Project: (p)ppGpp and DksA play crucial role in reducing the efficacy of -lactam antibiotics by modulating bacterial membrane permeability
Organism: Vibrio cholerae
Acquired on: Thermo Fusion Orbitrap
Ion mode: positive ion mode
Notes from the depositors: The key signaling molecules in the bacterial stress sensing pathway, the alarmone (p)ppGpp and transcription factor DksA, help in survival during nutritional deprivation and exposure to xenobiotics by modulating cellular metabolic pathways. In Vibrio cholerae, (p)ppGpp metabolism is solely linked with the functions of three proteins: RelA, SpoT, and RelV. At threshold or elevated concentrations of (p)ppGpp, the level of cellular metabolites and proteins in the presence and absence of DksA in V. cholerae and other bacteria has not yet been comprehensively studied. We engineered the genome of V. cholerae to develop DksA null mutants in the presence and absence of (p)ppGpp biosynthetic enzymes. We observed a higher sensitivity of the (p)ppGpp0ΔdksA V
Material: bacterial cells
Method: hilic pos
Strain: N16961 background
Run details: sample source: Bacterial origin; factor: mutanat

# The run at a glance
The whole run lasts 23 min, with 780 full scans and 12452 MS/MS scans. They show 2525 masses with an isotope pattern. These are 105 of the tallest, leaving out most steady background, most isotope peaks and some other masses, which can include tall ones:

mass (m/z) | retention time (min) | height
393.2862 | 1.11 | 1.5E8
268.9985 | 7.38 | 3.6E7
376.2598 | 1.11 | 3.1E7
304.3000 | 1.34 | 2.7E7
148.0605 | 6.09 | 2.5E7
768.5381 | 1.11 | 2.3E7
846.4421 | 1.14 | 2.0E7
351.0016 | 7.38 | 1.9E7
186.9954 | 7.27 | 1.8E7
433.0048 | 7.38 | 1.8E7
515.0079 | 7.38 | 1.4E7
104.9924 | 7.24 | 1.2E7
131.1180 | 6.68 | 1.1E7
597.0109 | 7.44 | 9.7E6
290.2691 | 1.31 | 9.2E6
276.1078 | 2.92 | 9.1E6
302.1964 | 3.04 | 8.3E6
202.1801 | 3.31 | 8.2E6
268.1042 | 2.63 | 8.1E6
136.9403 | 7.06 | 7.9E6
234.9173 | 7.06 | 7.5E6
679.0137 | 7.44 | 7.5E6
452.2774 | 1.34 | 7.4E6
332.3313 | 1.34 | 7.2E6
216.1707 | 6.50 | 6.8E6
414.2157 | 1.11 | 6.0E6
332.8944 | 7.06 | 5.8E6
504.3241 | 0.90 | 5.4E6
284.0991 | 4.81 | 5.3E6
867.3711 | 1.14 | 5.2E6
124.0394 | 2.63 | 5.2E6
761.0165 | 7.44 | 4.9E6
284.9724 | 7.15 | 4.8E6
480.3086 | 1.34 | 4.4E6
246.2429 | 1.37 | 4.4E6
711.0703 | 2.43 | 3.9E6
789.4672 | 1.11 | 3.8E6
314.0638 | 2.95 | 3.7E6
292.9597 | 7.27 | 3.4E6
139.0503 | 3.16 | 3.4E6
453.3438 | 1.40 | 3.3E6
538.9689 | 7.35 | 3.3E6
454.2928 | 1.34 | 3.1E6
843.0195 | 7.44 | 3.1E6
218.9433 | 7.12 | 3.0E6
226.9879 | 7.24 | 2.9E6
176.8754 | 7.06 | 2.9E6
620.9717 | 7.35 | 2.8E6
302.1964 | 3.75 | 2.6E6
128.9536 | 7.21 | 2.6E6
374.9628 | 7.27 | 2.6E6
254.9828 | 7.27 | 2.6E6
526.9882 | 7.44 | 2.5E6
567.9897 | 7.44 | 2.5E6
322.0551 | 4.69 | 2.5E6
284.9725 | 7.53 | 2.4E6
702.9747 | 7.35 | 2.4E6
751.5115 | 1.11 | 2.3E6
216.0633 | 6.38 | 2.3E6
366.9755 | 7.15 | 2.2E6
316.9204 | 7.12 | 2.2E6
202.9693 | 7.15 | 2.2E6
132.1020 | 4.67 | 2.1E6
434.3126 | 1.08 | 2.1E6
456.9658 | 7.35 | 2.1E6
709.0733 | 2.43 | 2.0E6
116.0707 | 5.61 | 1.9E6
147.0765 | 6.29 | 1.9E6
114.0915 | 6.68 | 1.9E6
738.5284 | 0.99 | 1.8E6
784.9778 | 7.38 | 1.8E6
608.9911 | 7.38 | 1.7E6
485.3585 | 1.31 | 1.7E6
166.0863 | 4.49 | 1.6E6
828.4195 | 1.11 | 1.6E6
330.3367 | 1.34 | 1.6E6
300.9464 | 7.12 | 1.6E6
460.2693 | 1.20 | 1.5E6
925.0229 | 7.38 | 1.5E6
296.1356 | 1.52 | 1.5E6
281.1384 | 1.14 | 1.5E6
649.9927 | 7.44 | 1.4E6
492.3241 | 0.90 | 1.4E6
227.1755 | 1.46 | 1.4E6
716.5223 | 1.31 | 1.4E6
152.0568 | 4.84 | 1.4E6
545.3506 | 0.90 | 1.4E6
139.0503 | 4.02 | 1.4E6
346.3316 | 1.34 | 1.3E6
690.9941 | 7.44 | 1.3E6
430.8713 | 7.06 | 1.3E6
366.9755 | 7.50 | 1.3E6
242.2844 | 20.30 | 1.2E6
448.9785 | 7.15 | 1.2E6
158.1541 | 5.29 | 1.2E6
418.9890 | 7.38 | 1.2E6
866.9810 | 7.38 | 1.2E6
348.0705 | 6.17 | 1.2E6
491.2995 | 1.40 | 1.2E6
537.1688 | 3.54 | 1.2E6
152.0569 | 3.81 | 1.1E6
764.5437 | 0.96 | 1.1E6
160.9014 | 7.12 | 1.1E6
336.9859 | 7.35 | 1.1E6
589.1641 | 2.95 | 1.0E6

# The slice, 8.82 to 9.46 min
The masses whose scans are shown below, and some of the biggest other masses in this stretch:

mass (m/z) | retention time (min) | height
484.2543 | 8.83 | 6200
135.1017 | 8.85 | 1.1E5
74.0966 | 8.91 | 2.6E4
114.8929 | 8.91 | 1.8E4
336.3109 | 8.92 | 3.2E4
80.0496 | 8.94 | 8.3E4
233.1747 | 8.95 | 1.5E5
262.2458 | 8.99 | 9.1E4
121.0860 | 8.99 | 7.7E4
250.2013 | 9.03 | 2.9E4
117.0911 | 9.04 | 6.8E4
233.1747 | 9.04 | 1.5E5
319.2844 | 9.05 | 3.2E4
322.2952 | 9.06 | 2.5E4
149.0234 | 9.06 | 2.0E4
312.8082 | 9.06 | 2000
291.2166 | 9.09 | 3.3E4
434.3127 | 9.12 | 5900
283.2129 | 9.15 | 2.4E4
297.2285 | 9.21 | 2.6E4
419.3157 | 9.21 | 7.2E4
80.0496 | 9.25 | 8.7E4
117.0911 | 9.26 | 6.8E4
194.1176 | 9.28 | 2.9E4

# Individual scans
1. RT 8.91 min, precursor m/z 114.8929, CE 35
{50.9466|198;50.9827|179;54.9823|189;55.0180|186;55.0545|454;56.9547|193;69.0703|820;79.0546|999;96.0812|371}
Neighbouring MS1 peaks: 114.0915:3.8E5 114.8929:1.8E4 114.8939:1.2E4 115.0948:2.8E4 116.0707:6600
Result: No confident match or formula. The spectrum may be mixed.

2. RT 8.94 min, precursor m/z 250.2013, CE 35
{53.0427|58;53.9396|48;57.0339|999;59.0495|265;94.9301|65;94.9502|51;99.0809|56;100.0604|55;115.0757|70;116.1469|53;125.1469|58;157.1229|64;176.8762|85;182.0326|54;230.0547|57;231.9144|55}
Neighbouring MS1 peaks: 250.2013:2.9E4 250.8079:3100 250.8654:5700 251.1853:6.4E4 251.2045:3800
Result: Ion C12H28NO4+, likely [M+NH4]+ of C12H24O4; structure open. This scan alone may not settle the call.
Candidates for C12H24O4 [M+NH4]+, with the chance of each:
- C=CCOCC(C)OCC(C)OCC(C)O, p=0.31
- 2-[2-(2-prop-2-enoxypropoxy)propoxy]propan-1-ol, C=CCOC(C)COC(C)COC(C)CO, p=0.07
- other, p=0.62
Peak formulas, by exact mass:
- 57.0339: C3H5O+
- 59.0495: C3H7O+
- 99.0809: C6H11O+
- 115.0757: C6H11O2+
- 157.1229: C9H17O2+

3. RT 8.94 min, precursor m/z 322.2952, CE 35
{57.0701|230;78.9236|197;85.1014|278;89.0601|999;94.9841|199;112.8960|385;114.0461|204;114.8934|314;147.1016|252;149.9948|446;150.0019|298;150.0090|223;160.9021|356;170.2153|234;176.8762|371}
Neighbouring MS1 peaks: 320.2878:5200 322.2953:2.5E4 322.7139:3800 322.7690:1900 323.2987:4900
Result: No confident match or formula.

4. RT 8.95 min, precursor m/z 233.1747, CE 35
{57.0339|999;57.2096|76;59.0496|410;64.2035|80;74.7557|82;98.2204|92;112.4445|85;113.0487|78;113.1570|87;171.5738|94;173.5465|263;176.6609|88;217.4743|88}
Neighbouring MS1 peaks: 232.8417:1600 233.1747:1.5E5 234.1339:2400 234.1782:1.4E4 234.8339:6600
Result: Composition C12H25O4+; not identified further.
Candidates, with the chance of each:
- 3-[3-(3-prop-2-enoxypropoxy)propoxy]propan-1-ol, C=CCOCCCOCCCOCCCO as [M+H]+, p=0.05
- Tetrapropylene glycol, CC(O)COC(C)COC(C)COC(C)CO as [M+H-H2O]+, p=0.05
- other, p=0.90
Peak formulas, by exact mass:
- 57.0339: C3H5O+
- 59.0496: C3H7O+

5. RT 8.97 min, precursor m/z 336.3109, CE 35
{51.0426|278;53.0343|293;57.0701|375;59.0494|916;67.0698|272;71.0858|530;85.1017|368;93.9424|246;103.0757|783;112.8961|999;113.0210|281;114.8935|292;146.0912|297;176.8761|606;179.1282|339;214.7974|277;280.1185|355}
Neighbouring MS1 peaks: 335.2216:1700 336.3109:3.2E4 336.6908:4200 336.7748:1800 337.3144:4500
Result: Best ion formula, uncertain: C18H42NO4+. This scan alone may not settle the call. Much of the strong signal is not assigned to this ion.

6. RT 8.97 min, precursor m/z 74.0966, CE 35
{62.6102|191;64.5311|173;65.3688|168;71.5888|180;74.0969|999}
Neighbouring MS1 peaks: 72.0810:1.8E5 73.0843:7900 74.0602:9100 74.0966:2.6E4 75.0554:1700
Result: Best ion formula, uncertain: C4H12N+. This scan alone may not settle the call.

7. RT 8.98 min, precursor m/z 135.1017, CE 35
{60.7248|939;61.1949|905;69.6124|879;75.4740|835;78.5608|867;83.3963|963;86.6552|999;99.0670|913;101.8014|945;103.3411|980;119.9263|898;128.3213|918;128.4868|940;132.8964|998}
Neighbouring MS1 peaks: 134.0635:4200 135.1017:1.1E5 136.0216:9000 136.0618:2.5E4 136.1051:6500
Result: Ion C6H15O3+, likely [M+H]+ of C6H14O3; structure open. Much of the strong signal is not assigned to this ion.

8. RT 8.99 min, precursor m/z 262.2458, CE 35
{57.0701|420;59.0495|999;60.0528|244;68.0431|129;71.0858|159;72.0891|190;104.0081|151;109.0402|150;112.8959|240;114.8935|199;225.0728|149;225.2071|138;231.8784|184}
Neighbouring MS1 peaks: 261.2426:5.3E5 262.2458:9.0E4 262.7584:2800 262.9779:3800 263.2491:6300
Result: Composition C15H33O3+; not identified further. What was isolated is the M+1 isotope of that ion.

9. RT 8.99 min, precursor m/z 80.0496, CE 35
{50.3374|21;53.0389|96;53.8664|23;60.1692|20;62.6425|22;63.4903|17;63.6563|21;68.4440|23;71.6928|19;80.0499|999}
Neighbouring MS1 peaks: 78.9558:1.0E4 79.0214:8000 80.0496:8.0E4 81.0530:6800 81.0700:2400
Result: Composition C5H6N+; not identified further. This scan alone may not settle the call.

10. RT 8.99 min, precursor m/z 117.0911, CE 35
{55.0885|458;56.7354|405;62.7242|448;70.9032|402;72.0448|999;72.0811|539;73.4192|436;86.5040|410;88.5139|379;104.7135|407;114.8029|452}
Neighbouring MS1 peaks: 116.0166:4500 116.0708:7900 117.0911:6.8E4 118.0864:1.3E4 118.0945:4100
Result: Ion C6H13O2+, likely [M+H]+ of C6H12O2; structure open. Much of the strong signal is not assigned to this ion.

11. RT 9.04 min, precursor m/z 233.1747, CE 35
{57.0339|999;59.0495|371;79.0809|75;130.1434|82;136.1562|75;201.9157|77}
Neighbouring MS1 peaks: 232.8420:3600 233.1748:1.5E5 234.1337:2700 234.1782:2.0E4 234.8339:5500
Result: Best ion formula, uncertain: C12H25O4+.
Candidates, with the chance of each:
- 3-[3-(3-prop-2-enoxypropoxy)propoxy]propan-1-ol, C=CCOCCCOCCCOCCCO as [M+H]+, p=0.05
- Tetrapropylene glycol, CC(O)COC(C)COC(C)COC(C)CO as [M+H-H2O]+, p=0.05
- CC=COC(C)COCC(C)OCC(C)O as [M+H]+ (in silico), p=0.05
- other, p=0.85
Peak formulas, by exact mass:
- 57.0339: C3H5O+
- 59.0495: C3H7O+

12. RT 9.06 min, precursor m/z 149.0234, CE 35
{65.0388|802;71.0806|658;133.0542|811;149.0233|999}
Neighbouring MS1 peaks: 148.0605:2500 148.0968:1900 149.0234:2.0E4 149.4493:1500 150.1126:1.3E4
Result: Best ion formula, uncertain: C8H5O3+.

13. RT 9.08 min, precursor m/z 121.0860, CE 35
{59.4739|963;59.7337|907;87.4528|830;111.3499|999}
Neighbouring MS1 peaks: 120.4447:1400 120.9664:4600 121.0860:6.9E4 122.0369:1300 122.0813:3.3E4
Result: Best ion formula, uncertain: C5H13O3+. This scan alone may not settle the call. Much of the strong signal is not assigned to this ion.

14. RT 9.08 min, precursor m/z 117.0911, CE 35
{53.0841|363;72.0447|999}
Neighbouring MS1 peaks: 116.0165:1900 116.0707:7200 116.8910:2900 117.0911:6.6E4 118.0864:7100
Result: Composition C6H13O2+; not identified further. This scan alone may not settle the call. Much of the strong signal is not assigned to this ion.

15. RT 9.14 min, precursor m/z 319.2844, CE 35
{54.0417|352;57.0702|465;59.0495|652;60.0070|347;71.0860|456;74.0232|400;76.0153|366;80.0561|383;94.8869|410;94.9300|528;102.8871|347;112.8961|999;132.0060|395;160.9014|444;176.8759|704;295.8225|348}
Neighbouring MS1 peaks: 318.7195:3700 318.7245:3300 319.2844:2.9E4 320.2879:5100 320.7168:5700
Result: Best ion formula, uncertain: C18H39O4+. Another ion of the same compound would help confirm this. Much of the strong signal is not assigned to this ion.

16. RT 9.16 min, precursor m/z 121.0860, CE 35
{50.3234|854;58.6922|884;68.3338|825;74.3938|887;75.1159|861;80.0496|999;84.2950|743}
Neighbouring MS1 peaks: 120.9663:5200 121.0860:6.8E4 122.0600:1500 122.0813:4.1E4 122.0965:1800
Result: Composition C5H13O3+; not identified further. This scan alone may not settle the call. Much of the strong signal is not assigned to this ion.

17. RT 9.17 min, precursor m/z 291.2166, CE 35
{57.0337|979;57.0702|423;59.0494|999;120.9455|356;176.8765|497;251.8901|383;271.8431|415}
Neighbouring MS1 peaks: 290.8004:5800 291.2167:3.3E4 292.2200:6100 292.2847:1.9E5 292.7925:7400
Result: Best ion formula, uncertain: C15H31O5+.
Candidates for C15H30O5 [M+H]+, with the chance of each:
- C=CCOCC(C)OCC(C)OCC(C)OCC(C)O, p=0.14
- other, p=0.86
Peak formulas, by exact mass:
- 57.0337: C3H5O+
- 57.0702: C4H9+
- 59.0494: C3H7O+

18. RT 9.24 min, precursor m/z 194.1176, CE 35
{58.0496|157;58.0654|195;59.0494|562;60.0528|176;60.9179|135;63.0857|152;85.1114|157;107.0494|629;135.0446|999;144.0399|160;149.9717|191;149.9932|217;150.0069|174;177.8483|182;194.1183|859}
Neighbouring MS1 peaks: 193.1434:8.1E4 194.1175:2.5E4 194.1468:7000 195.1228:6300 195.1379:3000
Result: Composition C11H16NO2+; not identified further. This scan alone may not settle the call.
Candidates for C11H16NO2 [M]+, with the chance of each:
- (4-carboxyphenyl)methyl-trimethylazanium, C[N+](C)(C)Cc1ccc(C(=O)O)cc1, p=0.41
- other, p=0.59
Peak formulas, by exact mass:
- 58.0654: C3H8N+
- 59.0494: C3H7O+
- 107.0494: C7H7O+ (loss of C4H9NO)
- 135.0446: C8H7O2+ (loss of C3H9N)
- 194.1183: precursor

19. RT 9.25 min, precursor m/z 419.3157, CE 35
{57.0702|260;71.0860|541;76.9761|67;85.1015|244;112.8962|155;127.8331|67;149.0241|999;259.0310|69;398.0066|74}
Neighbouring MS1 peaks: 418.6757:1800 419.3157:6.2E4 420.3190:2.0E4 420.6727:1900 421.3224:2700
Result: Candidate ion formulas, none certain: C26H43O4+ 0.77. Assuming C26H43O4+: peaks explained: 149.0241 C8H5O3+, 85.1015 C6H13+, 71.0860 C5H11+, 57.0702 C4H9+. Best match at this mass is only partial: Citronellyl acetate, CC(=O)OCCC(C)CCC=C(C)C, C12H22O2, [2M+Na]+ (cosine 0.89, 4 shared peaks).

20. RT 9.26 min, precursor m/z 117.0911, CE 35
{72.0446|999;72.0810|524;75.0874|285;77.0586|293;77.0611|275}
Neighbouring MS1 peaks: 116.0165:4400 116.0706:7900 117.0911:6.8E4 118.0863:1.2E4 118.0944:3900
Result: Best ion formula, uncertain: C6H13O2+. May be an in-source fragment. Much of the strong signal is not assigned to this ion.

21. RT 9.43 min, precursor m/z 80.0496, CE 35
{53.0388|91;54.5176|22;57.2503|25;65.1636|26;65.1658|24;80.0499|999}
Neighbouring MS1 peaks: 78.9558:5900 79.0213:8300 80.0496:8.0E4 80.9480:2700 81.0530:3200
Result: Composition C5H6N+; not identified further. This scan alone may not settle the call.

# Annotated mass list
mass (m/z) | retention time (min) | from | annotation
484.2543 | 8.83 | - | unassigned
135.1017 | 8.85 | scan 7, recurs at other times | probably C6H14O3 [M+H]+ (the spectrum may be mixed) (perhaps background, or a peak's tail)
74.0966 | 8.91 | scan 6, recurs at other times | tentatively C4H12N+ (perhaps background, or a peak's tail)
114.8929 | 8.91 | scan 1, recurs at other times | unassigned (perhaps background, or a peak's tail)
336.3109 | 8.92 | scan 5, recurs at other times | tentatively C18H42NO4+ (the spectrum may be mixed) (perhaps background, or a peak's tail)
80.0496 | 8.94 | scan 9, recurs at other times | probably C5H6N+ (perhaps background, or a peak's tail)
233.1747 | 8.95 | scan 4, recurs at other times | C12H25O4+ (perhaps background, or a peak's tail)
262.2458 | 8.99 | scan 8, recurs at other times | perhaps an isotope peak of C15H33O3+ (perhaps background, or a peak's tail)
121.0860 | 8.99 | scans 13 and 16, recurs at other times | tentatively C5H13O3+ (the spectrum may be mixed) (perhaps background, or a peak's tail)
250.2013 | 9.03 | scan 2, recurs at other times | probably C12H24O4 [M+NH4]+ (perhaps background, or a peak's tail)
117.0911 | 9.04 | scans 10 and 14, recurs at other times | probably C6H12O2 [M+H]+ (the spectrum may be mixed) (perhaps background, or a peak's tail)
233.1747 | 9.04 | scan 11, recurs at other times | tentatively C12H25O4+ (perhaps background, or a peak's tail)
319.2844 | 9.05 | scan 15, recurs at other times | tentatively C18H39O4+ (the spectrum may be mixed) (perhaps background, or a peak's tail)
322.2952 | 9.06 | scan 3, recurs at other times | unassigned (perhaps background, or a peak's tail)
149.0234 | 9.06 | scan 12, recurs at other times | tentatively C8H5O3+ (perhaps background, or a peak's tail)
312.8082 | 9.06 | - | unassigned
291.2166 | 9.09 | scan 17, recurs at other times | tentatively C15H31O5+ (perhaps background, or a peak's tail)
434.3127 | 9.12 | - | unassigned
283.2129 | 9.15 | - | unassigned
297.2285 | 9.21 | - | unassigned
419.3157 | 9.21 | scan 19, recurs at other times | unassigned (perhaps background, or a peak's tail)
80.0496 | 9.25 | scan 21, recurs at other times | probably C5H6N+ (perhaps background, or a peak's tail)
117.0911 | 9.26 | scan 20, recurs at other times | tentatively C6H13O2+ (the spectrum may be mixed) (perhaps background, or a peak's tail)
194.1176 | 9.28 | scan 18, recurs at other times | probably C11H16NO2+ (perhaps background, or a peak's tail)